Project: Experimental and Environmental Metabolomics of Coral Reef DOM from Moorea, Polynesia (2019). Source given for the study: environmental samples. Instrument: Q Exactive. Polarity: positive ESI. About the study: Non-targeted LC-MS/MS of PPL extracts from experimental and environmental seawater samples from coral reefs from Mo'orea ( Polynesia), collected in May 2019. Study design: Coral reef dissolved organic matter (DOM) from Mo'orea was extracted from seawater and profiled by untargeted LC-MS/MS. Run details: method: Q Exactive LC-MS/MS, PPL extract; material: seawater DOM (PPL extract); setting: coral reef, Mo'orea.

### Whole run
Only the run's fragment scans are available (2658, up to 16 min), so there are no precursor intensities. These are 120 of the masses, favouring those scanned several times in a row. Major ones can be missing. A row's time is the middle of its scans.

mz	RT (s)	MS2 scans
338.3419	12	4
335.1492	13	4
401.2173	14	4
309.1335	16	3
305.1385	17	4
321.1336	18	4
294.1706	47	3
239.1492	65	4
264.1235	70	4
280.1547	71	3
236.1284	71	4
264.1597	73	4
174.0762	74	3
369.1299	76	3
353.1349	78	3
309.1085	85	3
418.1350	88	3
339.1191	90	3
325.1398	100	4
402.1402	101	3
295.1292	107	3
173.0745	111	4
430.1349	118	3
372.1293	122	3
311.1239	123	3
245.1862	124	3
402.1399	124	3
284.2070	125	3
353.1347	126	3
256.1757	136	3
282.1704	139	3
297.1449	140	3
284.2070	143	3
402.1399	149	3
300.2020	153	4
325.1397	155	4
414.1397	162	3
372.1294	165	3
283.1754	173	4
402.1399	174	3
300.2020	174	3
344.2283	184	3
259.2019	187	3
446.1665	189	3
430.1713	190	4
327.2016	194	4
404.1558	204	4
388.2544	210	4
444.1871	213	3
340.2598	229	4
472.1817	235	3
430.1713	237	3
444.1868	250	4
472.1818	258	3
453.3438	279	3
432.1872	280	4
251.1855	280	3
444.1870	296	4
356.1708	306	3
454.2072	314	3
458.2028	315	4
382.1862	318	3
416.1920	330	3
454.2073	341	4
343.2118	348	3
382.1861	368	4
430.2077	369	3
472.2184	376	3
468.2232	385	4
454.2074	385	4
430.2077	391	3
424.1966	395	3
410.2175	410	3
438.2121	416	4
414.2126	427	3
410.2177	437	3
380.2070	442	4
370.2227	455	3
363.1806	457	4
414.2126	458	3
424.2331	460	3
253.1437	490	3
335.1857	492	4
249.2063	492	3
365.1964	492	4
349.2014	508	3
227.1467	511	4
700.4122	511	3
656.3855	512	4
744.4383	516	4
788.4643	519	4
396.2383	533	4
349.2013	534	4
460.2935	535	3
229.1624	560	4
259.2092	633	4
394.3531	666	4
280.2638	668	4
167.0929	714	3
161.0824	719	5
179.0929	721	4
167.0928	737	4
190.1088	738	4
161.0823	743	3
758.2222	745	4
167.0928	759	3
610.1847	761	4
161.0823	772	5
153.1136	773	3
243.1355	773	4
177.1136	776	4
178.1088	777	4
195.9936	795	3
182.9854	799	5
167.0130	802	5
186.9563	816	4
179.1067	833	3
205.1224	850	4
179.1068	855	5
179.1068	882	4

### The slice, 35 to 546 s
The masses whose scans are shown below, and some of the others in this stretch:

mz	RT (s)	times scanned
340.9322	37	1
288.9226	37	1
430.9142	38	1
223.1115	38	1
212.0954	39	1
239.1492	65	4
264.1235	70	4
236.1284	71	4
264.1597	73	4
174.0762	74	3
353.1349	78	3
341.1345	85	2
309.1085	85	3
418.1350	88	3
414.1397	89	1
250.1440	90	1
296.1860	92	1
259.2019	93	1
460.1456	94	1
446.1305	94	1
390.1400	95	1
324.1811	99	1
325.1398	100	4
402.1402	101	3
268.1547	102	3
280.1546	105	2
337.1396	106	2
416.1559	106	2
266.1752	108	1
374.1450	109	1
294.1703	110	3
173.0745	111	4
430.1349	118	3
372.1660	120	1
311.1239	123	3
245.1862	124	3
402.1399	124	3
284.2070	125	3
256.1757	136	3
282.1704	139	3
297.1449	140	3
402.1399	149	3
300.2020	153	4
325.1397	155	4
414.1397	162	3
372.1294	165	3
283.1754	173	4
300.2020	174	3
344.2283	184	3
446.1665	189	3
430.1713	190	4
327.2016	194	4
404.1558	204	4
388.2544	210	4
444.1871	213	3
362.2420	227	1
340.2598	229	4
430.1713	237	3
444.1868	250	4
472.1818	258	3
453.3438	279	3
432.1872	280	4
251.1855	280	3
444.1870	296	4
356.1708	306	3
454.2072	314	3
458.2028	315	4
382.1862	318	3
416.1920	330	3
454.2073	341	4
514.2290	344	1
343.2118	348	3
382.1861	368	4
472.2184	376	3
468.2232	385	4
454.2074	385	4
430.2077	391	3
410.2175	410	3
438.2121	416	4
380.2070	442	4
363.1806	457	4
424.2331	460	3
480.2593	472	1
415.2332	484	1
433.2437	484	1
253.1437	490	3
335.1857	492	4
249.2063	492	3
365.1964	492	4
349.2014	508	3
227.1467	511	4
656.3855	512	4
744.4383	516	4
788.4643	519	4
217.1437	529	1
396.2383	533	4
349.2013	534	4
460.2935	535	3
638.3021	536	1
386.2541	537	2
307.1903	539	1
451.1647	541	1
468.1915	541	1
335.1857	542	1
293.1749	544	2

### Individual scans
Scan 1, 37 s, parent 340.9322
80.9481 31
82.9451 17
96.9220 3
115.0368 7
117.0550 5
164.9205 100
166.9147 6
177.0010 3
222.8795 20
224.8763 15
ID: Reads as inorganic or metal-containing ion.

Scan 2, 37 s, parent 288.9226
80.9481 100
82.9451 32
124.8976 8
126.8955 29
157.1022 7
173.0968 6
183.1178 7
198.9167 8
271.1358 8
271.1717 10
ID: Reads as inorganic or metal-containing ion. A better scan would help confirm this.

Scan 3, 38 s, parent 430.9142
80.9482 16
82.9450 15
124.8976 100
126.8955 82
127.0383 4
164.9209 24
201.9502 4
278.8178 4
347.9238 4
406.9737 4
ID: Reads as salt cluster ion.

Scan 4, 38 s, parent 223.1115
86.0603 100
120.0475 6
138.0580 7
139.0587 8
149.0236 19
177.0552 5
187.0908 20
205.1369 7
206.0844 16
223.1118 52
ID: Ion C8H19N2O3S+, likely [M+H]+ of C8H18N2O3S; structure open.
Peak assignments:
  86.0603: C4H8NO+
  120.0475: C4H10NOS+
  138.0580: C4H12NO2S+ (C4H7NO lost)
  187.0908: C8H15N2OS+ (2 H2O lost)
  206.0844: C8H16NO3S+ (NH3 lost)
  223.1118: C8H19N2O3S+ precursor

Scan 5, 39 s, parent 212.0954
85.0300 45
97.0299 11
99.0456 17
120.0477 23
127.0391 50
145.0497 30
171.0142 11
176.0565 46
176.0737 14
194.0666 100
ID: Precursor loses 2 H2O to 176.0737. No confident formula. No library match.

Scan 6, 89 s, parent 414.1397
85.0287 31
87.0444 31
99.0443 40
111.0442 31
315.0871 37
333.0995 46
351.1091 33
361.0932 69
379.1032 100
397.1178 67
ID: Tentative composition C18H24NO10+. This ion alone may not settle the call.
Peak assignments:
  85.0287: C4H5O2+
  87.0444: C4H7O2+
  99.0443: C5H7O2+
  111.0442: C6H7O2+
  315.0871: C17H15O6+
  351.1091: C17H19O8+ (CH5NO2 lost)
  361.0932: C18H17O8+ (2 H2O + NH3 lost)
  379.1032: C18H19O9+ (H2O + NH3 lost)

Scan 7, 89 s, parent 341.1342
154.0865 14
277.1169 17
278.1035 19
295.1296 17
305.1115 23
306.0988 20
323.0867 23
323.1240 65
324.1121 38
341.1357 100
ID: Ion C15H21N2O7+, likely [M+H]+ of C15H20N2O7; structure open. Class: Carboxylic acids and derivatives.
Peak assignments:
  154.0865: C8H12NO2+
  278.1035: C14H16NO5+ (CH5NO2 lost)
  295.1296: C14H19N2O5+ (CH2O2 lost)
  323.1240: C15H19N2O6+ (H2O lost)
  341.1357: C15H21N2O7+ precursor

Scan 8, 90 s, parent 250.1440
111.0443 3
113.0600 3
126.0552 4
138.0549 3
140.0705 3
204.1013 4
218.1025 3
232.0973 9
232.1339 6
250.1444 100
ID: Composition C14H20NO3+; not identified further.
Peak assignments:
  111.0443: C6H7O2+
  113.0600: C6H9O2+
  126.0552: C6H8NO2+
  138.0549: C7H8NO2+
  140.0705: C7H10NO2+
  204.1013: C12H14NO2+ (C2H6O lost)
  232.1339: C14H18NO2+ (H2O lost)
  250.1444: C14H20NO3+ precursor

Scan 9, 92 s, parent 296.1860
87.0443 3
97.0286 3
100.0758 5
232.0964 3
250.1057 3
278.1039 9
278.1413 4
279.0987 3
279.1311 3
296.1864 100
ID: Composition C16H26NO4+; not identified further. A better scan would help confirm this.

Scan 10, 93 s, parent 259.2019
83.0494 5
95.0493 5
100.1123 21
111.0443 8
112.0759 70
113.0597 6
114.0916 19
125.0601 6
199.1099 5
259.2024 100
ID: Ion C13H27N2O3+, likely [M+H]+ of C13H26N2O3; structure open. Class: Fatty Acyls. A better scan would help confirm this.
Chance of each structure for C13H26N2O3 [M+H]+:
  methyl 6-(6-aminohexylamino)-6-oxohexanoate, COC(=O)CCCCC(=O)NCCCCCCN, p=0.41
  7-(6-aminohexylamino)-7-oxoheptanoic acid, NCCCCCCNC(=O)CCCCCC(=O)O, p=0.16
  not listed, p=0.43
Peak assignments:
  83.0494: C5H7O+
  95.0493: C6H7O+
  100.1123: C6H14N+
  111.0443: C6H7O2+
  112.0759: C6H10NO+
  113.0597: C6H9O2+
  114.0916: C6H12NO+
  125.0601: C7H9O2+
  259.2024: C13H27N2O3+ precursor

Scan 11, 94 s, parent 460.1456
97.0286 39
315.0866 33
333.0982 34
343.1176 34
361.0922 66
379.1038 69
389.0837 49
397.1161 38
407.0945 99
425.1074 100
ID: Composition C19H26NO12+; not identified further.
Peak assignments:
  97.0286: C5H5O2+
  315.0866: C17H15O6+
  333.0982: C17H17O7+
  361.0922: C18H17O8+
  379.1038: C18H19O9+
  425.1074: C19H21O11+ (H2O + NH3 lost)

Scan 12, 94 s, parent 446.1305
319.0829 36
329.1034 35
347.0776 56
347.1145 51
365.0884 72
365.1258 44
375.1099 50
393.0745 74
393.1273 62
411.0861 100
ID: Tentative composition C18H24NO12+.

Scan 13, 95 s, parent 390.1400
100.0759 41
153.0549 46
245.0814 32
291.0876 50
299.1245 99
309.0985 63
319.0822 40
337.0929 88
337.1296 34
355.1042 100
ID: Composition C16H24NO10+; not identified further.
Peak assignments:
  153.0549: C8H9O3+
  245.0814: C14H13O4+
  291.0876: C15H15O6+
  319.0822: C16H15O7+
  337.0929: C16H17O8+ (2 H2O + NH3 lost)

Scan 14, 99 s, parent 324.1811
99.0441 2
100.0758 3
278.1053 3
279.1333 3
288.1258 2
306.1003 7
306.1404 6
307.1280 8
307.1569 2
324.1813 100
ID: Tentative composition C17H26NO5+. A better scan would help confirm this.
Peak assignments:
  99.0441: C5H7O2+
  100.0758: C5H10NO+
  324.1813: C17H26NO5+ precursor

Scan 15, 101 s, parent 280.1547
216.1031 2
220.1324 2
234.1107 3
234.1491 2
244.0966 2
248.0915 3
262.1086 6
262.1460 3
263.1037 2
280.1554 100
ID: Tentative composition C15H22NO4+.
Peak assignments:
  216.1031: C13H14NO2+
  234.1491: C14H20NO2+ (CH2O2 lost)
  280.1554: C15H22NO4+ precursor

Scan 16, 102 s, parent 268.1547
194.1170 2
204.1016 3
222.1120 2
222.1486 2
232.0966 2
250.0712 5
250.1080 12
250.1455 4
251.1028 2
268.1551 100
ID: Composition C14H22NO4+; not identified further.

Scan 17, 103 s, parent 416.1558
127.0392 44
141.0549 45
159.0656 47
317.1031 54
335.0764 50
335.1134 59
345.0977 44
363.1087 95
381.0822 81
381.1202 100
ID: Ion C18H26NO10+, likely [M+NH4]+ of C18H22O10; structure open.
Peak assignments:
  127.0392: C6H7O3+
  141.0549: C7H9O3+
  159.0656: C7H11O4+
  317.1031: C17H17O6+
  335.0764: C16H15O8+
  335.1134: C17H19O7+
  345.0977: C18H17O7+
  363.1087: C18H19O8+ (2 H2O + NH3 lost)

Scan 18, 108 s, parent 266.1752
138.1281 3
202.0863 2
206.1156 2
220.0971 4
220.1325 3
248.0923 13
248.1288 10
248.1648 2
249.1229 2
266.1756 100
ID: Tentative composition C15H24NO3+.

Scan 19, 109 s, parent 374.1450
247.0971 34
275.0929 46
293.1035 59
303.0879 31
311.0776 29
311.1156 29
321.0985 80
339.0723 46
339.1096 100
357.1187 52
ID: Ion C16H24NO9+, likely [M+NH4]+ of C16H20O9; structure open.

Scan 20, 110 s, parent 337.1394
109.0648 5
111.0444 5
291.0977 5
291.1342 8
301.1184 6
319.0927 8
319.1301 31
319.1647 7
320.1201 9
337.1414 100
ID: Composition C16H21N2O6+; not identified further. A better scan would help confirm this.
Peak assignments:
  109.0648: C7H9O+
  111.0444: C6H7O2+
  291.0977: C14H15N2O5+ (C2H6O lost)
  291.1342: C15H19N2O4+ (CH2O2 lost)
  301.1184: C16H17N2O4+ (2 H2O lost)
  319.1301: C16H19N2O5+ (H2O lost)
  337.1414: C16H21N2O6+ precursor

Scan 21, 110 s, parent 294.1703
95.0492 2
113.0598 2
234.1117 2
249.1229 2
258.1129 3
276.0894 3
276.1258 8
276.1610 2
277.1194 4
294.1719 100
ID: Tentative composition C16H24NO4+.

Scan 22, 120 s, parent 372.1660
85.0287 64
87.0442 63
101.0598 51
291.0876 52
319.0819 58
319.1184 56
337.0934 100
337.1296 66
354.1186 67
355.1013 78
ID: Ion C17H26NO8+, likely [M+NH4]+ of C17H22O8; structure open.
Peak assignments:
  85.0287: C4H5O2+
  87.0442: C4H7O2+
  101.0598: C5H9O2+
  291.0876: C15H15O6+
  319.1184: C17H19O6+ (2 H2O + NH3 lost)
  337.1296: C17H21O7+ (H2O + NH3 lost)

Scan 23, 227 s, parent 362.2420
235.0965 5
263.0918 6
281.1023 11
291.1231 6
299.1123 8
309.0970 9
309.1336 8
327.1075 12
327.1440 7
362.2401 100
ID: Composition C18H33N3NaO3+; not identified further. This ion alone may not settle the call.

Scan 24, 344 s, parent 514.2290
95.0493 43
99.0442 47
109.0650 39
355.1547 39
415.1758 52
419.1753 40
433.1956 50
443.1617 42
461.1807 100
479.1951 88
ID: Composition C24H36NO11+; not identified further.
Peak assignments:
  95.0493: C6H7O+
  99.0442: C5H7O2+
  109.0650: C7H9O+
  355.1547: C21H23O5+
  415.1758: C23H27O7+
  433.1956: C19H31NO10+•
  461.1807: C24H29O9+ (2 H2O + NH3 lost)

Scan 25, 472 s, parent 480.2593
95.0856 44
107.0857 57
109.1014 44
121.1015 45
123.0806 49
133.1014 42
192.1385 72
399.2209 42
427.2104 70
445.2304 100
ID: Composition C25H38NO8+; not identified further.
Peak assignments:
  95.0856: C7H11+
  107.0857: C8H11+
  109.1014: C8H13+
  121.1015: C9H13+
  123.0806: C8H11O+
  133.1014: C10H13+
  192.1385: C12H18NO+

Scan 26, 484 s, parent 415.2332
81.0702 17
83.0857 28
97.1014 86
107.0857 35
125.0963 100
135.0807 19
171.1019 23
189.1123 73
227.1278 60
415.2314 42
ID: Composition C21H35O8+; not identified further.
Peak assignments:
  81.0702: C6H9+
  83.0857: C6H11+
  97.1014: C7H13+
  107.0857: C8H11+
  125.0963: C8H13O+
  135.0807: C9H11O+
  171.1019: C9H15O3+
  189.1123: C9H17O4+
  227.1278: C12H19O4+
  415.2314: C21H35O8+ precursor

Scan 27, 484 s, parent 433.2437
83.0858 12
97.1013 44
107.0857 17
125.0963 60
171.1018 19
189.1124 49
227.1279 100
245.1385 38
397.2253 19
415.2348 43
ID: Reads as magnesium adduct ion (MgC18H39N3O5S+).

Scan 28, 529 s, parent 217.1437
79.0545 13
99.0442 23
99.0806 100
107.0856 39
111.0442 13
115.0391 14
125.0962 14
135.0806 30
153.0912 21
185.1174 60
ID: Ion C11H21O4+, likely [M+H]+ of C11H20O4; structure open.
Peak assignments:
  79.0545: C6H7+
  99.0442: C5H7O2+
  99.0806: C6H11O+
  107.0856: C8H11+
  111.0442: C6H7O2+
  115.0391: C5H7O3+
  125.0962: C8H13O+ (C3H8O3 lost)
  135.0806: C9H11O+
  153.0912: C9H13O2+
  185.1174: C10H17O3+ (CH4O lost)

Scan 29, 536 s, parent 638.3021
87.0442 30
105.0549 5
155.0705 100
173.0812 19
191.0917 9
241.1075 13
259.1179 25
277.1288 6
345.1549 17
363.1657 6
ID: [M+NH4]+ of C28H44O15, probably CC(O)CC(=O)OC(C)CC(=O)OC(C)CC(=O)OC(C)CC(=O)OC(C)CC(=O)OC(C)CC(=O)OC(C)CC(=O)O. Class: Carboxylic acids and derivatives.
Chance of each structure for C28H44O15 [M+NH4]+:
  CC(O)CC(=O)OC(C)CC(=O)OC(C)CC(=O)OC(C)CC(=O)OC(C)CC(=O)OC(C)CC(=O)OC(C)CC(=O)O, p=0.75
  not listed, p=0.25
Peak assignments:
  87.0442: C4H7O2+
  105.0549: C4H9O3+
  155.0705: C8H11O3+
  173.0812: C8H13O4+
  191.0917: C8H15O5+
  241.1075: C12H17O5+
  259.1179: C12H19O6+
  277.1288: C12H21O7+
  345.1549: C16H25O8+
  363.1657: C16H27O9+

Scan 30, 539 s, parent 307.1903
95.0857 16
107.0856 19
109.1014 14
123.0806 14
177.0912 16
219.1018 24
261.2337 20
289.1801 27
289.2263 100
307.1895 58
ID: Composition C18H27O4+; not identified further.
Peak assignments:
  95.0857: C7H11+
  107.0856: C8H11+
  109.1014: C8H13+
  123.0806: C8H11O+
  177.0912: C11H13O2+
  219.1018: C13H15O3+ (C5H12O lost)
  289.1801: C18H25O3+ (H2O lost)
  307.1895: C18H27O4+ precursor

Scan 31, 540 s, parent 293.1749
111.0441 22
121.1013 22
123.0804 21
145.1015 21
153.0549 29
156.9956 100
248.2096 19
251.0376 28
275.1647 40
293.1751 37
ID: Composition C17H25O4+; not identified further. A better scan would help confirm this.
Peak assignments:
  111.0441: C6H7O2+
  121.1013: C9H13+
  123.0804: C8H11O+
  145.1015: C11H13+
  153.0549: C8H9O3+
  275.1647: C17H23O3+ (H2O lost)
  293.1751: C17H25O4+ precursor

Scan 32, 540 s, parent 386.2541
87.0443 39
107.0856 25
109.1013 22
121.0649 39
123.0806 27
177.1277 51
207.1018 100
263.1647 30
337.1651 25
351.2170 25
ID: Tentatively Cc1cc(CCC(=O)OCCOCCOCCO)cc(C(C)(C)C)c1O (C20H32O6, [M+NH4]+). Class: Benzene and substituted derivatives.
Chance of each structure for C20H32O6 [M+NH4]+:
  Cc1cc(CCC(=O)OCCOCCOCCO)cc(C(C)(C)C)c1O, p=0.53
  not listed, p=0.47
Peak assignments:
  87.0443: C4H7O2+
  107.0856: C8H11+
  109.1013: C8H13+
  121.0649: C8H9O+
  123.0806: C8H11O+
  177.1277: C12H17O+
  207.1018: C12H15O3+
  351.2170: C20H31O5+ (H2O + NH3 lost)

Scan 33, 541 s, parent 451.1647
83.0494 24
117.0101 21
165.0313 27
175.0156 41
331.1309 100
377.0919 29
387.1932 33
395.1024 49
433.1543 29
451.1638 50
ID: Tentative composition C19H33O8P2+.
Peak assignments:
  83.0494: C5H7O+
  165.0313: C5H10O4P+
  175.0156: C6H8O4P+
  377.0919: C15H23O7P2+ (C4H10O lost)
  395.1024: C15H25O8P2+ (C4H8 lost)
  433.1543: C19H31O7P2+ (H2O lost)
  451.1638: C19H33O8P2+ precursor

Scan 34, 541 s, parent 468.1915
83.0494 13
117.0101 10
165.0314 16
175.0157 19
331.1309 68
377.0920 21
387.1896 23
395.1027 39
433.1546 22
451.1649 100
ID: Precursor loses NH3 to 451.1649, H2O + NH3 to 433.1546. By mass alone: 83.0494 C5H7O+. No confident formula. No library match.

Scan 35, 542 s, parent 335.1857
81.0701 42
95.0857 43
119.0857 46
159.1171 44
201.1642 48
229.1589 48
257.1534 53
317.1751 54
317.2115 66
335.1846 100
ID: Composition C19H27O5+; not identified further.
Peak assignments:
  81.0701: C6H9+
  95.0857: C7H11+
  119.0857: C9H11+
  159.1171: C12H15+
  201.1642: C15H21+
  229.1589: C16H21O+
  257.1534: C17H21O2+ (C2H6O3 lost)
  317.1751: C19H25O4+ (H2O lost)
  335.1846: C19H27O5+ precursor

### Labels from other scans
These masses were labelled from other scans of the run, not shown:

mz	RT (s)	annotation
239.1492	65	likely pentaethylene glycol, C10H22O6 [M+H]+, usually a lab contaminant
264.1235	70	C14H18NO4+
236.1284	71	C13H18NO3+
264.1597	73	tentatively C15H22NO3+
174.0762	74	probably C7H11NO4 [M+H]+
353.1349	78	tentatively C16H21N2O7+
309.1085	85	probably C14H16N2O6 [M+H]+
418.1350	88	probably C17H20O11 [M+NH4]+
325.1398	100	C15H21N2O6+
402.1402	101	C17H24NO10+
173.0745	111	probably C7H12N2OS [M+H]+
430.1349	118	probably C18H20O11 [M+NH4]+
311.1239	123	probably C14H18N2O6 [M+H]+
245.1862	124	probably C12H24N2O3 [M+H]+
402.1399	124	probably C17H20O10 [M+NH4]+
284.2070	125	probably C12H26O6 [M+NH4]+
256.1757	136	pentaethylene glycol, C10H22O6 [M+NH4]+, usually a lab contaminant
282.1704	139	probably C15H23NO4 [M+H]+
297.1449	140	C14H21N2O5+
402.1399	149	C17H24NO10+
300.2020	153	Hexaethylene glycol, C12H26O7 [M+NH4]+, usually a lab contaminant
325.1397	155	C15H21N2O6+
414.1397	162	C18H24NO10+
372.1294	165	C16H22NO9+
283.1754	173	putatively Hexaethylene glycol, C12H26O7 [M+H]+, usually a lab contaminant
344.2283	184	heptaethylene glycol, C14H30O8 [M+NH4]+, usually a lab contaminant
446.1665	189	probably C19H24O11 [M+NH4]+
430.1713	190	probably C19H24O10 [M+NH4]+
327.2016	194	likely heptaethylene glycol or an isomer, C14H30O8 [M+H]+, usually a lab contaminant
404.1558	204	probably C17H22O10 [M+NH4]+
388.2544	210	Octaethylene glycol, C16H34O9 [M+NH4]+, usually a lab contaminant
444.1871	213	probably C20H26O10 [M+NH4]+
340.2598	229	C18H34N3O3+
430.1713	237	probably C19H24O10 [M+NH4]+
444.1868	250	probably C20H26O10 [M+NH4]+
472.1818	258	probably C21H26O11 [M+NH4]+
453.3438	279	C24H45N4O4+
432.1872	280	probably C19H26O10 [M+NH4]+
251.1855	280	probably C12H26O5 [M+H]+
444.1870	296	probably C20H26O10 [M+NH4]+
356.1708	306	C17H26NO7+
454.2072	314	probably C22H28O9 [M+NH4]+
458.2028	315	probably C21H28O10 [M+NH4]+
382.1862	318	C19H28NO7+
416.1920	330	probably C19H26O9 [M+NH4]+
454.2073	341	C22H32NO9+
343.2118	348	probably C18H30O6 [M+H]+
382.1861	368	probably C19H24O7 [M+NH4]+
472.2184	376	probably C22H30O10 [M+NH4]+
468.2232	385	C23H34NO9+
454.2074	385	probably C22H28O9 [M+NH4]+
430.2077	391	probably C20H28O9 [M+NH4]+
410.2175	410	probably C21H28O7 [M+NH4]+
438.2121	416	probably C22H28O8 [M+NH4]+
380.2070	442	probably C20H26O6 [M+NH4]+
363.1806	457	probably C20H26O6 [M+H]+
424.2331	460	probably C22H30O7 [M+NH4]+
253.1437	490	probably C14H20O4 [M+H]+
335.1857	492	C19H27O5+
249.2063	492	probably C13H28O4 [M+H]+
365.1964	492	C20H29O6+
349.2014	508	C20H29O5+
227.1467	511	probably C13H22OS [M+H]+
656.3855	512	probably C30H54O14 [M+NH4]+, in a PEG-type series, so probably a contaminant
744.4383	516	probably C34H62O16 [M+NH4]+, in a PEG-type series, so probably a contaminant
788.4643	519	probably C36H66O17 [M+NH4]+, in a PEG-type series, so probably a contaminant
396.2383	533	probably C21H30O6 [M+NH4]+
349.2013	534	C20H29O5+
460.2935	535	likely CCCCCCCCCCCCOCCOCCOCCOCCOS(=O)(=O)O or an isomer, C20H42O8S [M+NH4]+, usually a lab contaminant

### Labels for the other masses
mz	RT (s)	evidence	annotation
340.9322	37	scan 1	probably an inorganic or metal-containing ion
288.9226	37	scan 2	probably an inorganic or metal-containing ion
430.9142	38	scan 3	probably a salt cluster ion
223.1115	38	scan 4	probably C8H18N2O3S [M+H]+
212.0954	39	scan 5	not assigned
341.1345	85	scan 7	probably C15H20N2O7 [M+H]+
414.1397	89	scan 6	tentatively C18H24NO10+
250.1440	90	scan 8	C14H20NO3+
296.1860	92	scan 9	probably C16H26NO4+
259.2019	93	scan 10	probably C13H26N2O3 [M+H]+
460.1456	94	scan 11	C19H26NO12+
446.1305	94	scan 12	tentatively C18H24NO12+
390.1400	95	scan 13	C16H24NO10+
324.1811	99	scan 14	tentatively C17H26NO5+
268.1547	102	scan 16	probably C14H22NO4+
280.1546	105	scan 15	tentatively C15H22NO4+
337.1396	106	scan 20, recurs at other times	probably C16H21N2O6+ (perhaps background, or a peak's tail)
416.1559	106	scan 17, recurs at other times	probably C18H22O10 [M+NH4]+ (perhaps background, or a peak's tail)
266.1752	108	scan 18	tentatively C15H24NO3+
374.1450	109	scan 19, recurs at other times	probably C16H20O9 [M+NH4]+ (perhaps background, or a peak's tail)
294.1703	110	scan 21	tentatively C16H24NO4+
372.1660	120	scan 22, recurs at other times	probably C17H22O8 [M+NH4]+ (perhaps background, or a peak's tail)
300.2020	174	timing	probably [M+NH4]+ of the molecule that gives 283.1754 (putatively Hexaethylene glycol), usually a lab contaminant
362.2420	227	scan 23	probably C18H33N3NaO3+
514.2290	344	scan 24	C24H36NO11+
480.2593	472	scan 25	C25H38NO8+
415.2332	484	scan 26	C21H35O8+
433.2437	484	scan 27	probably a magnesium adduct ion
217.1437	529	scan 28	probably C11H20O4 [M+H]+
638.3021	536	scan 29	likely CC(O)CC(=O)OC(C)CC(=O)OC(C)CC(=O)OC(C)CC(=O)OC(C)CC(=O)OC(C)CC(=O)OC(C)CC(=O)O, C28H44O15 [M+NH4]+, usually a lab contaminant
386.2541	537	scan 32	tentatively Cc1cc(CCC(=O)OCCOCCOCCO)cc(C(C)(C)C)c1O, C20H32O6 [M+NH4]+, usually a lab contaminant
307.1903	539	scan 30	C18H27O4+
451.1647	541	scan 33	tentatively C19H33O8P2+
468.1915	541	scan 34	not assigned
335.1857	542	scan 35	C19H27O5+
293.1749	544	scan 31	probably C17H25O4+

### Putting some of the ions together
- At 173 s, 2 masses probably come from one molecule, putatively Hexaethylene glycol (C12H26O7), usually a lab contaminant: 283.1754 [M+H]+ and 300.2020 [M+NH4]+.